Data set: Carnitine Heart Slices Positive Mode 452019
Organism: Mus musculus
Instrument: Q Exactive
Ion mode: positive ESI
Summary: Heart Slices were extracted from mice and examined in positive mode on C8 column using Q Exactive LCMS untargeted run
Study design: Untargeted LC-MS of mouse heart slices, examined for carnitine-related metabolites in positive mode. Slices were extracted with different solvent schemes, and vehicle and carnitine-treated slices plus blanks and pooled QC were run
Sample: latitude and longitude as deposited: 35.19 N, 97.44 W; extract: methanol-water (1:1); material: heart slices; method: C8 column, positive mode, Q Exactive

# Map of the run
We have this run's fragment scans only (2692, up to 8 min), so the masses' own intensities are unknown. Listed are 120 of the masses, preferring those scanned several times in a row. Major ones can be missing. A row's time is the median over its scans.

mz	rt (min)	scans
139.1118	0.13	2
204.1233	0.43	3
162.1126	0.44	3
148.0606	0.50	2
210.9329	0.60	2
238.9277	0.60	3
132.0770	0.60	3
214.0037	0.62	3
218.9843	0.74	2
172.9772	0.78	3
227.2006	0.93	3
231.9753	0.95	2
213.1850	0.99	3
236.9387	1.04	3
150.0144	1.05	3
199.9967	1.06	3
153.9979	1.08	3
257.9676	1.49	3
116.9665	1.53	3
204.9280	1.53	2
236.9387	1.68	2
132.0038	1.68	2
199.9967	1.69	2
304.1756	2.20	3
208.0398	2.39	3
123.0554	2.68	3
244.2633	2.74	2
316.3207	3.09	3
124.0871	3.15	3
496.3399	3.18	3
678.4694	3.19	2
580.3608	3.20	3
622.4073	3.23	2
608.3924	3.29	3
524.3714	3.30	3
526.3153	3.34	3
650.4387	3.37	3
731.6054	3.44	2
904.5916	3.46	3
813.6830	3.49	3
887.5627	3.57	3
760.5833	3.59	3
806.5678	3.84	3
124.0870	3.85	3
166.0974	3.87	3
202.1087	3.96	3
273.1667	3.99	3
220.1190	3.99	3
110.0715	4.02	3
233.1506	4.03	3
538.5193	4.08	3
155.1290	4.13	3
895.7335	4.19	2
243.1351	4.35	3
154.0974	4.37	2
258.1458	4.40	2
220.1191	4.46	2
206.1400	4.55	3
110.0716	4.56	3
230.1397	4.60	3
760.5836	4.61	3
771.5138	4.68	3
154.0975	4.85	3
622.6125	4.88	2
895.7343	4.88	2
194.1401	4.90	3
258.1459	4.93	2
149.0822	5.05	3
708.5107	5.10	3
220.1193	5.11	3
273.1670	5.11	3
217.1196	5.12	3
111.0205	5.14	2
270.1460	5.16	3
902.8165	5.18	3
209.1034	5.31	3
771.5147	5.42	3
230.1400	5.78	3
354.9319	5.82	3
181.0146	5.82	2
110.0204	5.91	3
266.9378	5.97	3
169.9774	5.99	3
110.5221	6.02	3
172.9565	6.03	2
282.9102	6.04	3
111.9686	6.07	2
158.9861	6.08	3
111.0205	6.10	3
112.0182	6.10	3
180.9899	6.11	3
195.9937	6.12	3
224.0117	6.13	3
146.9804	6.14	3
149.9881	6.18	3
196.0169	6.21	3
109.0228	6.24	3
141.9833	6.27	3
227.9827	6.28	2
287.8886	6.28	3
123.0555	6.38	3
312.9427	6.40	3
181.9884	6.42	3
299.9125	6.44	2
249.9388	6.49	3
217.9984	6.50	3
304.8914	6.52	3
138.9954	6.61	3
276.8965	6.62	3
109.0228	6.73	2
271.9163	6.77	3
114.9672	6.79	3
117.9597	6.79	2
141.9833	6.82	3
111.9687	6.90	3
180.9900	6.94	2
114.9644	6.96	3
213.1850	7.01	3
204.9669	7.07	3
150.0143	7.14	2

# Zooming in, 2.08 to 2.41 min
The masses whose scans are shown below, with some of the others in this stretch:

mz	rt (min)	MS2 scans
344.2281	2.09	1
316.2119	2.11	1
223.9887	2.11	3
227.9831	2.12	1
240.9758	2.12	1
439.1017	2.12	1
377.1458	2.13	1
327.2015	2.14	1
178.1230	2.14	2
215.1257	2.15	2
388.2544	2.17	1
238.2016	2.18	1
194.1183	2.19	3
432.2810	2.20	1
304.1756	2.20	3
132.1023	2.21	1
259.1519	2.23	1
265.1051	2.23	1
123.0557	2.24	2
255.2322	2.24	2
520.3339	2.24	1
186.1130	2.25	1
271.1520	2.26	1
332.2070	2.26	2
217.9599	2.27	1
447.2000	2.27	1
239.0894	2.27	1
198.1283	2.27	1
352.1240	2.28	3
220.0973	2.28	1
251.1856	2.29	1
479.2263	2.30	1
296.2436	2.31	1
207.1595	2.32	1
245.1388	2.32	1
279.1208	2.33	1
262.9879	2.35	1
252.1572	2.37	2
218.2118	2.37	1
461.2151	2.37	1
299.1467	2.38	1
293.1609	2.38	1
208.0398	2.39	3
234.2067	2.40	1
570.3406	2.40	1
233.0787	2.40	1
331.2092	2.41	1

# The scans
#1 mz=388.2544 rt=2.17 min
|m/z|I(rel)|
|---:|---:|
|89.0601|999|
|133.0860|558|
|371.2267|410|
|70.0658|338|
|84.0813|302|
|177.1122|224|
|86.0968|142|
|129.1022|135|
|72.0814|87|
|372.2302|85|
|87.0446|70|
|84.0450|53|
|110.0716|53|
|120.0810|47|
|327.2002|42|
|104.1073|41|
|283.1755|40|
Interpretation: Composition C16H38NO9+; not identified further. Likely class: Organooxygen compounds.
Peak formulas, by exact mass: 283.1755 = C12H27O7+; 177.1122 = C8H17O4+; 133.0860 = C6H13O3+; 89.0601 = C4H9O2+; 87.0446 = C4H7O2+

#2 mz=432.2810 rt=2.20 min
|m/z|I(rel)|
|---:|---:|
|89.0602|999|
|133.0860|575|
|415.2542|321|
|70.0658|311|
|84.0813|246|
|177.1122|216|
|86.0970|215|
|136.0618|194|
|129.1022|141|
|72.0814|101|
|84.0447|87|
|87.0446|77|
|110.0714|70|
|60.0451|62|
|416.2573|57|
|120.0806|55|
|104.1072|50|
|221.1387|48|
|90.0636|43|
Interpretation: Composition C18H42NO10+; not identified further. Likely class: Organooxygen compounds.
Peak formulas, by exact mass: 415.2542 = C18H39O10+ loss of NH3; 221.1387 = C10H21O5+; 177.1122 = C8H17O4+; 133.0860 = C6H13O3+; 89.0602 = C4H9O2+; 87.0446 = C4H7O2+

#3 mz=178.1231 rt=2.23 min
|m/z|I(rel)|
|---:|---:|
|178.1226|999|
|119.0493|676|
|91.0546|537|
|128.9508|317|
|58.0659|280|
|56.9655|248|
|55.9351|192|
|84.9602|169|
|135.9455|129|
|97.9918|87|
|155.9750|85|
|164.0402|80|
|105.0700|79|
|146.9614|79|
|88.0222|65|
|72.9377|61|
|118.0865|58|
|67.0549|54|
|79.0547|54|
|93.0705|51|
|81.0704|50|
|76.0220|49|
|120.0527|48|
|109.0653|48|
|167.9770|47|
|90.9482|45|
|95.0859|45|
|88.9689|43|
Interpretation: Best ion formula, uncertain: C11H16NO+.
Peak formulas, by exact mass: 178.1226 = C11H16NO+ (precursor); 119.0493 = C8H7O+ loss of C3H9N; 109.0653 = C7H9O+ loss of C4H7N; 105.0700 = C8H9+ loss of C3H7NO; 95.0859 = C7H11+ loss of C4H5NO; 93.0705 = C7H9+ loss of C4H7NO; 91.0546 = C7H7+ loss of C4H9NO; 81.0704 = C6H9+ loss of C5H7NO; 79.0547 = C6H7+ loss of C5H9NO; 67.0549 = C5H7+; 58.0659 = C3H8N+

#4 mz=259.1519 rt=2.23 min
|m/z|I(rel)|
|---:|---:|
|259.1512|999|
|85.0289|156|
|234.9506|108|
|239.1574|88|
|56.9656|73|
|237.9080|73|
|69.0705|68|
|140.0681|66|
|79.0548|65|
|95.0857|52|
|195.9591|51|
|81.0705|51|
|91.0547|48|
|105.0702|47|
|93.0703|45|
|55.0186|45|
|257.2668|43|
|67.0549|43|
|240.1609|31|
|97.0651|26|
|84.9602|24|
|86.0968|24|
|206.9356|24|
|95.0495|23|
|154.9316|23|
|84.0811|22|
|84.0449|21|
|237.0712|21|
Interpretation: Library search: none. No confident formula. Fragments with one fitting formula: 105.0702 C8H9+, 95.0857 C7H11+, 93.0703 C7H9+, 91.0547 C7H7+, 86.0968 C5H12N+, 84.0811 C5H10N+, 84.0449 C4H6NO+, 81.0705 C6H9+, 79.0548 C6H7+, 69.0705 C5H9+, 67.0549 C5H7+, 55.0186 C3H3O+. Possible markers: 91.0547 (benzyl or tropylium), 86.0968 (leucine or isoleucine immonium).

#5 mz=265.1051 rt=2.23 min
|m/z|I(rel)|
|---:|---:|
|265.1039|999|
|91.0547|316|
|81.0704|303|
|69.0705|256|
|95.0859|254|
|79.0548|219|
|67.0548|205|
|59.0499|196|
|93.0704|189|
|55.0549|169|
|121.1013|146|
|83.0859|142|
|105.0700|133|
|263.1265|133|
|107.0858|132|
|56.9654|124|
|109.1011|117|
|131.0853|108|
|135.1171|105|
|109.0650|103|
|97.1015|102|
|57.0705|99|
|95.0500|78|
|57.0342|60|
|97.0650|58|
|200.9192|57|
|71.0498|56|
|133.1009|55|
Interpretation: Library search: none. No confident formula. Fragments with one fitting formula: 135.1171 C10H15+, 121.1013 C9H13+, 109.1011 C8H13+, 109.0650 C7H9O+, 107.0858 C8H11+, 105.0700 C8H9+, 97.1015 C7H13+, 97.0650 C6H9O+, 95.0859 C7H11+, 95.0500 C6H7O+, 93.0704 C7H9+, 91.0547 C7H7+, 83.0859 C6H11+, 81.0704 C6H9+, 79.0548 C6H7+, 71.0498 C4H7O+, 69.0705 C5H9+, 67.0548 C5H7+, 59.0499 C3H7O+, 57.0705 C4H9+, 57.0342 C3H5O+, 55.0549 C4H7+. Possible markers: 91.0547 (benzyl or tropylium).

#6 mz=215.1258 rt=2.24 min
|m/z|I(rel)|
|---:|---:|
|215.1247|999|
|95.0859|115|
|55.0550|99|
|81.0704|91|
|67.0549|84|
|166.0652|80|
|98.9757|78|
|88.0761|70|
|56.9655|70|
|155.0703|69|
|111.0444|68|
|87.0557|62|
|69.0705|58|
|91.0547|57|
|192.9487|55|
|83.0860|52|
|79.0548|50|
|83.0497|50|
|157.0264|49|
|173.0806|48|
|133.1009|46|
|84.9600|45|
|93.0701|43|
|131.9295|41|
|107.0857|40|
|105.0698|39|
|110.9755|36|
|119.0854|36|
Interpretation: Best ion formula, uncertain: C9H20NaO4+. This spectrum alone may not be enough to confirm it.
Peak formulas, by exact mass: 215.1247 = C9H20NaO4+ (precursor); 119.0854 = C9H11+; 107.0857 = C8H11+; 105.0698 = C8H9+; 95.0859 = C7H11+; 93.0701 = C7H9+; 91.0547 = C7H7+; 83.0860 = C6H11+; 83.0497 = C5H7O+; 81.0704 = C6H9+; 79.0548 = C6H7+; 69.0705 = C5H9+; 67.0549 = C5H7+; 55.0550 = C4H7+

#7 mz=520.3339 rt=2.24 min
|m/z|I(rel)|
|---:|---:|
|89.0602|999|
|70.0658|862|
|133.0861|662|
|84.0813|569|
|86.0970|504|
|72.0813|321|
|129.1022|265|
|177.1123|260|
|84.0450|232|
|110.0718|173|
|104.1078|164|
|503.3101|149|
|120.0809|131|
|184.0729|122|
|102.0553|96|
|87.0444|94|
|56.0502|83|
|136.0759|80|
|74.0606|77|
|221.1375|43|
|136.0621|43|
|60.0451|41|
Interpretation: Best ion formula, uncertain: C22H50NO12+. A better scan would help confirm this.
Peak formulas, by exact mass: 177.1123 = C8H17O4+; 133.0861 = C6H13O3+; 89.0602 = C4H9O2+; 87.0444 = C4H7O2+

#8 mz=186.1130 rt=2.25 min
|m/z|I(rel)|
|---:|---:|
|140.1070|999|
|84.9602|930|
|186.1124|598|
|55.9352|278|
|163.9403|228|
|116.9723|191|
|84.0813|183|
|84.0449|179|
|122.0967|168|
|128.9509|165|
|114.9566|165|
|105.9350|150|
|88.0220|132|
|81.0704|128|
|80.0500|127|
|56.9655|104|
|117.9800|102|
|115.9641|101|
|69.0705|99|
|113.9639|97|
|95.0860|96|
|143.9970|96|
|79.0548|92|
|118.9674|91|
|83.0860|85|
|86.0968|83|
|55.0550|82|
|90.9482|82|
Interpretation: Likely formula C9H15NO3 ([M+H]+, ion C9H16NO3+). Some main peaks are unassigned, so the spectrum may be mixed.

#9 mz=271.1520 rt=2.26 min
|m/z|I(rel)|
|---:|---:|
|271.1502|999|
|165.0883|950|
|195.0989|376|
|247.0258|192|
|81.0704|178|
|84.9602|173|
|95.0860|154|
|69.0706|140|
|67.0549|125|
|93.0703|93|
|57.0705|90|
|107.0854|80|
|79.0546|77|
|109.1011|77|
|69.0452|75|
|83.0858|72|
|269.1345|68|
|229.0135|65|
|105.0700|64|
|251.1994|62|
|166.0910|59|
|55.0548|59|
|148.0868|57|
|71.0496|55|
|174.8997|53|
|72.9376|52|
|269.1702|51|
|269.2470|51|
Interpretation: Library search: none. No confident formula. Fragments with one fitting formula: 148.0868 C8H10N3+, 109.1011 C8H13+, 107.0854 C8H11+, 105.0700 C8H9+, 95.0860 C7H11+, 93.0703 C7H9+, 83.0858 C6H11+, 81.0704 C6H9+, 79.0546 C6H7+, 71.0496 C4H7O+, 69.0706 C5H9+, 69.0452 C3H5N2+, 67.0549 C5H7+, 57.0705 C4H9+, 55.0548 C4H7+.

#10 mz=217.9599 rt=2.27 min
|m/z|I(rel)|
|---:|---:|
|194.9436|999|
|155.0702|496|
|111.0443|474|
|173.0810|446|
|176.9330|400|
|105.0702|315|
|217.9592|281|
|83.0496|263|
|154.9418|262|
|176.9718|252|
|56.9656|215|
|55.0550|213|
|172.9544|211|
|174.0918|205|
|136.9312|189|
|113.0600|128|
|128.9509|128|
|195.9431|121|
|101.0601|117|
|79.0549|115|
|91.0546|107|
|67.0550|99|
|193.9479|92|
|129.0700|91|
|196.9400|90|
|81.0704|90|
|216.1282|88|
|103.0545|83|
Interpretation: Reads as inorganic or metal-containing ion.

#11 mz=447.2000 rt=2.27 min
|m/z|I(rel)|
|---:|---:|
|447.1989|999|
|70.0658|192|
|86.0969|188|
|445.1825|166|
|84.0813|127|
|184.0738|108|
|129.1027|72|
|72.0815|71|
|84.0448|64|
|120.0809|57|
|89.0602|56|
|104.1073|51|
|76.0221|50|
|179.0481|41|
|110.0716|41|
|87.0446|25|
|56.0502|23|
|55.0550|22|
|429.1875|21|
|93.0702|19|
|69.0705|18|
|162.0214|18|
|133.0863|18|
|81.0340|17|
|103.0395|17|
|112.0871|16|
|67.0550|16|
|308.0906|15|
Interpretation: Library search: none. No confident formula. Fragments with one fitting formula: 133.0863 C6H13O3+, 129.1027 C6H13N2O+, 120.0809 C8H10N+, 112.0871 C5H10N3+, 110.0716 C5H8N3+, 104.1073 C5H14NO+, 103.0395 C4H7O3+, 93.0702 C7H9+, 89.0602 C4H9O2+, 87.0446 C4H7O2+, 86.0969 C5H12N+, 84.0813 C5H10N+, 84.0448 C4H6NO+, 81.0340 C5H5O+, 72.0815 C4H10N+, 70.0658 C4H8N+, 69.0705 C5H9+, 67.0550 C5H7+, 56.0502 C3H6N+, 55.0550 C4H7+. Possible markers: 120.0809 (phenylalanine immonium), 110.0716 (histidine immonium), 104.1073 (choline).

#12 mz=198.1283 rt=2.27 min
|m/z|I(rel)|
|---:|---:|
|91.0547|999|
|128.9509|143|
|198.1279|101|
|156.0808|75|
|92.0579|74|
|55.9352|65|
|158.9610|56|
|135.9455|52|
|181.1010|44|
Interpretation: Composition C14H16N+; not identified further. Likely class: Benzene and substituted derivatives.
Peak formulas, by exact mass: 198.1279 = C14H16N+ (precursor); 181.1010 = C14H13+ loss of NH3; 156.0808 = C11H10N+ loss of C3H6; 91.0547 = C7H7+

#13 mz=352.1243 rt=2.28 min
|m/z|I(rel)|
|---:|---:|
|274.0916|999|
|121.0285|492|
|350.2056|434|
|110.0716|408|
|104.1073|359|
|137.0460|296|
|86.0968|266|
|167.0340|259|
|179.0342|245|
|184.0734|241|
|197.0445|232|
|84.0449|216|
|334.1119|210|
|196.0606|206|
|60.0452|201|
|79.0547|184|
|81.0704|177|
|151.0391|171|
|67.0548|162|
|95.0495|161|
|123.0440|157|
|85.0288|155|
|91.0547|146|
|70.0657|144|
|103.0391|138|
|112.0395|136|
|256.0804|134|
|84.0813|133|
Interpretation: Likely formula C13H21NO10 ([M+H]+, ion C13H22NO10+). A better scan would help confirm this.
Structure candidates for C13H21NO10 [M+H]+, most likely first: N-Acetyl-9-O-acetylneuraminic acid, CC(=O)NC1C(O)CC(O)(C(=O)O)OC1C(O)C(O)COC(C)=O: 9%; CC(=O)NC1C(OC(C)=O)CC(O)(C(=O)O)OC1C(O)C(O)CO: 3%; other: 88%
Peak formulas, by exact mass: 179.0342 = C9H7O4+; 167.0340 = C8H7O4+; 151.0391 = C8H7O3+; 123.0440 = C7H7O2+; 121.0285 = C7H5O2+; 112.0395 = C5H6NO2+; 104.1073 = C5H14NO+; 103.0391 = C4H7O3+; 95.0495 = C6H7O+; 91.0547 = C7H7+; 86.0968 = C5H12N+; 85.0288 = C4H5O2+; 84.0813 = C5H10N+; 84.0449 = C4H6NO+; 81.0704 = C6H9+; 79.0547 = C6H7+; 70.0657 = C4H8N+; 67.0548 = C5H7+; 60.0452 = C2H6NO+

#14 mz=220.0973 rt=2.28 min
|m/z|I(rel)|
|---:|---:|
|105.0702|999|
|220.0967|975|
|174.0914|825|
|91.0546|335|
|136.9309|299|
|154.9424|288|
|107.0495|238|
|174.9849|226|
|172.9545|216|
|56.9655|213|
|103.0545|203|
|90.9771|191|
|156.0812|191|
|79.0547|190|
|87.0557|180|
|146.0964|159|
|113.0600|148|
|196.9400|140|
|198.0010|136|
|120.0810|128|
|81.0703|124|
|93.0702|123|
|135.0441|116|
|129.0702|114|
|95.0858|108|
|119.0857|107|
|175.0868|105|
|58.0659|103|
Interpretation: Composition C12H14NO3+; not identified further. Likely class: Carboxylic acids and derivatives.
Peak formulas, by exact mass: 220.0967 = C12H14NO3+ (precursor); 174.0914 = C11H12NO+ loss of CH2O2; 156.0812 = C11H10N+ loss of CH2O2 + H2O; 146.0964 = C10H12N+ loss of C2H2O3; 135.0441 = C8H7O2+ loss of C4H7NO; 129.0702 = C10H9+ loss of C2H5NO3; 120.0810 = C8H10N+; 119.0857 = C9H11+; 113.0600 = C6H9O2+; 107.0495 = C7H7O+; 105.0702 = C8H9+; 103.0545 = C8H7+; 95.0858 = C7H11+; 93.0702 = C7H9+; 91.0546 = C7H7+; 81.0703 = C6H9+; 79.0547 = C6H7+; 58.0659 = C3H8N+

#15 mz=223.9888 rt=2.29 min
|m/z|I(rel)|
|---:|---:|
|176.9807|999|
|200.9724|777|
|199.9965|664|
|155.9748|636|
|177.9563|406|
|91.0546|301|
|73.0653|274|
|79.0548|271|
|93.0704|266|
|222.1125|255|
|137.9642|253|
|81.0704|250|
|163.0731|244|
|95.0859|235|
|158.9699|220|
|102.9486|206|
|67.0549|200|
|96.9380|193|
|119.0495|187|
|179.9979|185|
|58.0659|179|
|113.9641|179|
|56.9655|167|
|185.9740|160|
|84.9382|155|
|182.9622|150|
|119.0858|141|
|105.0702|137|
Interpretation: Probably not a sample metabolite as such: iron adduct ion, FeC8H7N3Na+. A better scan would help confirm this.

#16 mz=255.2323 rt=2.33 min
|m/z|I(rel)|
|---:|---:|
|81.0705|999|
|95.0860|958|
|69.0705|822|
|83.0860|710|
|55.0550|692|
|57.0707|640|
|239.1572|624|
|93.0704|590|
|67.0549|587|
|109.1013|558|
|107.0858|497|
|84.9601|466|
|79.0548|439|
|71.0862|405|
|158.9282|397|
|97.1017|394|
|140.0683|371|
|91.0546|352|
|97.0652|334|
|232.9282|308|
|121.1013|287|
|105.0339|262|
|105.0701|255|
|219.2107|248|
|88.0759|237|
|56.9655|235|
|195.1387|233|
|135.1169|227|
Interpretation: Composition C16H31O2+; not identified further. Likely class: Fatty Acyls.
Peak formulas, by exact mass: 219.2107 = C16H27+ loss of 2 H2O; 135.1169 = C10H15+; 121.1013 = C9H13+; 109.1013 = C8H13+; 107.0858 = C8H11+; 105.0701 = C8H9+; 97.1017 = C7H13+; 97.0652 = C6H9O+; 95.0860 = C7H11+; 93.0704 = C7H9+; 91.0546 = C7H7+; 83.0860 = C6H11+; 81.0705 = C6H9+; 79.0548 = C6H7+; 71.0862 = C5H11+; 69.0705 = C5H9+; 67.0549 = C5H7+; 57.0707 = C4H9+; 55.0550 = C4H7+

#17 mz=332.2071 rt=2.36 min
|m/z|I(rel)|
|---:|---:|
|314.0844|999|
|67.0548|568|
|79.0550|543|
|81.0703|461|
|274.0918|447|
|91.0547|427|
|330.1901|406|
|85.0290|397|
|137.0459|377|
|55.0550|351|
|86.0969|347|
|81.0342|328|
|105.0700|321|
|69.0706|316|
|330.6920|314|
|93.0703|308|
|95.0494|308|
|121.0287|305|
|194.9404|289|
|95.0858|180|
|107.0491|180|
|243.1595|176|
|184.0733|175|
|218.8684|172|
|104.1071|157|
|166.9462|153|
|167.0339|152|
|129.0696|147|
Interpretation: Best ion formula, uncertain: C16H30NO6+. This spectrum alone may not be enough to confirm it.
Peak formulas, by exact mass: 243.1595 = C13H23O4+ loss of C3H7NO2; 167.0339 = C8H7O4+; 129.0696 = C10H9+; 121.0287 = C7H5O2+; 107.0491 = C7H7O+; 105.0700 = C8H9+; 95.0858 = C7H11+; 95.0494 = C6H7O+; 93.0703 = C7H9+; 91.0547 = C7H7+; 85.0290 = C4H5O2+; 81.0703 = C6H9+; 81.0342 = C5H5O+; 79.0550 = C6H7+; 69.0706 = C5H9+; 67.0548 = C5H7+; 55.0550 = C4H7+

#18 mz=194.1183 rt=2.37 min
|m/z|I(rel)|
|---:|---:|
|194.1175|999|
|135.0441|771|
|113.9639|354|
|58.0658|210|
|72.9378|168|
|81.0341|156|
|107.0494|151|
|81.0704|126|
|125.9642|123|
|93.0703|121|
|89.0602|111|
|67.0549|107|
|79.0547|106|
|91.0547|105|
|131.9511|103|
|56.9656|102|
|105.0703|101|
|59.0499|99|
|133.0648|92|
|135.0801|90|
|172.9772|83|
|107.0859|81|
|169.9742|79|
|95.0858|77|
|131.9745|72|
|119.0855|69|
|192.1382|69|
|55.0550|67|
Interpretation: Best ion formula, uncertain: C11H16NO2+. This spectrum alone may not be enough to confirm it.
Peak formulas, by exact mass: 194.1175 = C11H16NO2+ (precursor); 135.0801 = C9H11O+ loss of C2H5NO; 135.0441 = C8H7O2+ loss of C3H9N; 133.0648 = C9H9O+ loss of C2H7NO; 119.0855 = C9H11+ loss of C2H5NO2; 107.0859 = C8H11+ loss of C3H5NO2; 107.0494 = C7H7O+ loss of C4H9NO; 105.0703 = C8H9+ loss of C3H7NO2; 95.0858 = C7H11+ loss of C4H5NO2; 93.0703 = C7H9+; 91.0547 = C7H7+; 81.0704 = C6H9+; 81.0341 = C5H5O+; 79.0547 = C6H7+; 67.0549 = C5H7+; 59.0499 = C3H7O+; 58.0658 = C3H8N+; 55.0550 = C4H7+

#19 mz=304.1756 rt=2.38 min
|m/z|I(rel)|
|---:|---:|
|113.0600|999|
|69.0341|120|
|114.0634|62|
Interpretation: [M+NH4]+ of C14H22O6, probably C=C(C)C(=O)OCCOCCOCCOC(=O)C(=C)C. Likely class: Carboxylic acids and derivatives.
Structure candidates for C14H22O6 [M+NH4]+, most likely first: C=C(C)C(=O)OCCOCCOCCOC(=O)C(=C)C: 72%; other: 28%
Peak formulas, by exact mass: 113.0600 = C6H9O2+; 69.0341 = C4H5O+

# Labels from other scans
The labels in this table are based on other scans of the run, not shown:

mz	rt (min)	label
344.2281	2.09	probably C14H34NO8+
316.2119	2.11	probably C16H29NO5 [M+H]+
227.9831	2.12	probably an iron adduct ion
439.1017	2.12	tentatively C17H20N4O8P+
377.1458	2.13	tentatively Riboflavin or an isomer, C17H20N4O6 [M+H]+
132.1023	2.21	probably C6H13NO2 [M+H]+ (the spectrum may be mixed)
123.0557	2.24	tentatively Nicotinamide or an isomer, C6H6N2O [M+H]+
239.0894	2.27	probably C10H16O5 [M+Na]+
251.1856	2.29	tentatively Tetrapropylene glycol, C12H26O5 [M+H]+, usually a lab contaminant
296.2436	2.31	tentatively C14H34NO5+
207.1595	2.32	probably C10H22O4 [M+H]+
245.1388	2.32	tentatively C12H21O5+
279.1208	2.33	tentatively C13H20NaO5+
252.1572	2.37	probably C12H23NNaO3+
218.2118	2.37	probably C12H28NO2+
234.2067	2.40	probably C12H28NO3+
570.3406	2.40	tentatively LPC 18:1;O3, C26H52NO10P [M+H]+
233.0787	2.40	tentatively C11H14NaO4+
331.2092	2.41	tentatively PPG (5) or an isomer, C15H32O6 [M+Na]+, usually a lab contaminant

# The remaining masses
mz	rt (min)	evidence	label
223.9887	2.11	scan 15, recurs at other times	probably an iron adduct ion (perhaps background, or a peak's tail)
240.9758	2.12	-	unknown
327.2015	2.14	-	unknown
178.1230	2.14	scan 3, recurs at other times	tentatively C11H16NO+ (perhaps background, or a peak's tail)
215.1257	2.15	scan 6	tentatively C9H20NaO4+
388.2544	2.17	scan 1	C16H38NO9+
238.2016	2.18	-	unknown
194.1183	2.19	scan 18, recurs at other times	tentatively C11H16NO2+ (perhaps background, or a peak's tail)
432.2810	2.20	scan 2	C18H42NO10+
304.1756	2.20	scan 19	likely C=C(C)C(=O)OCCOCCOCCOC(=O)C(=C)C, C14H22O6 [M+NH4]+, usually a lab contaminant
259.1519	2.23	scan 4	unknown
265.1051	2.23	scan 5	unknown
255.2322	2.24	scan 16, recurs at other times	C16H31O2+ (perhaps background, or a peak's tail)
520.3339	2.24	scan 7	tentatively C22H50NO12+
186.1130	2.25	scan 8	probably C9H15NO3 [M+H]+ (the spectrum may be mixed)
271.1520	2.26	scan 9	unknown
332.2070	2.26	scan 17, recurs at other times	tentatively C16H30NO6+ (perhaps background, or a peak's tail)
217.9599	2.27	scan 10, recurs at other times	probably an inorganic or metal-containing ion (perhaps background, or a peak's tail)
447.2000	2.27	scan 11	unknown
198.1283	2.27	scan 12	C14H16N+
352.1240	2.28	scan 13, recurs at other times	probably C13H21NO10 [M+H]+ (perhaps background, or a peak's tail)
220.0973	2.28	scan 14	C12H14NO3+
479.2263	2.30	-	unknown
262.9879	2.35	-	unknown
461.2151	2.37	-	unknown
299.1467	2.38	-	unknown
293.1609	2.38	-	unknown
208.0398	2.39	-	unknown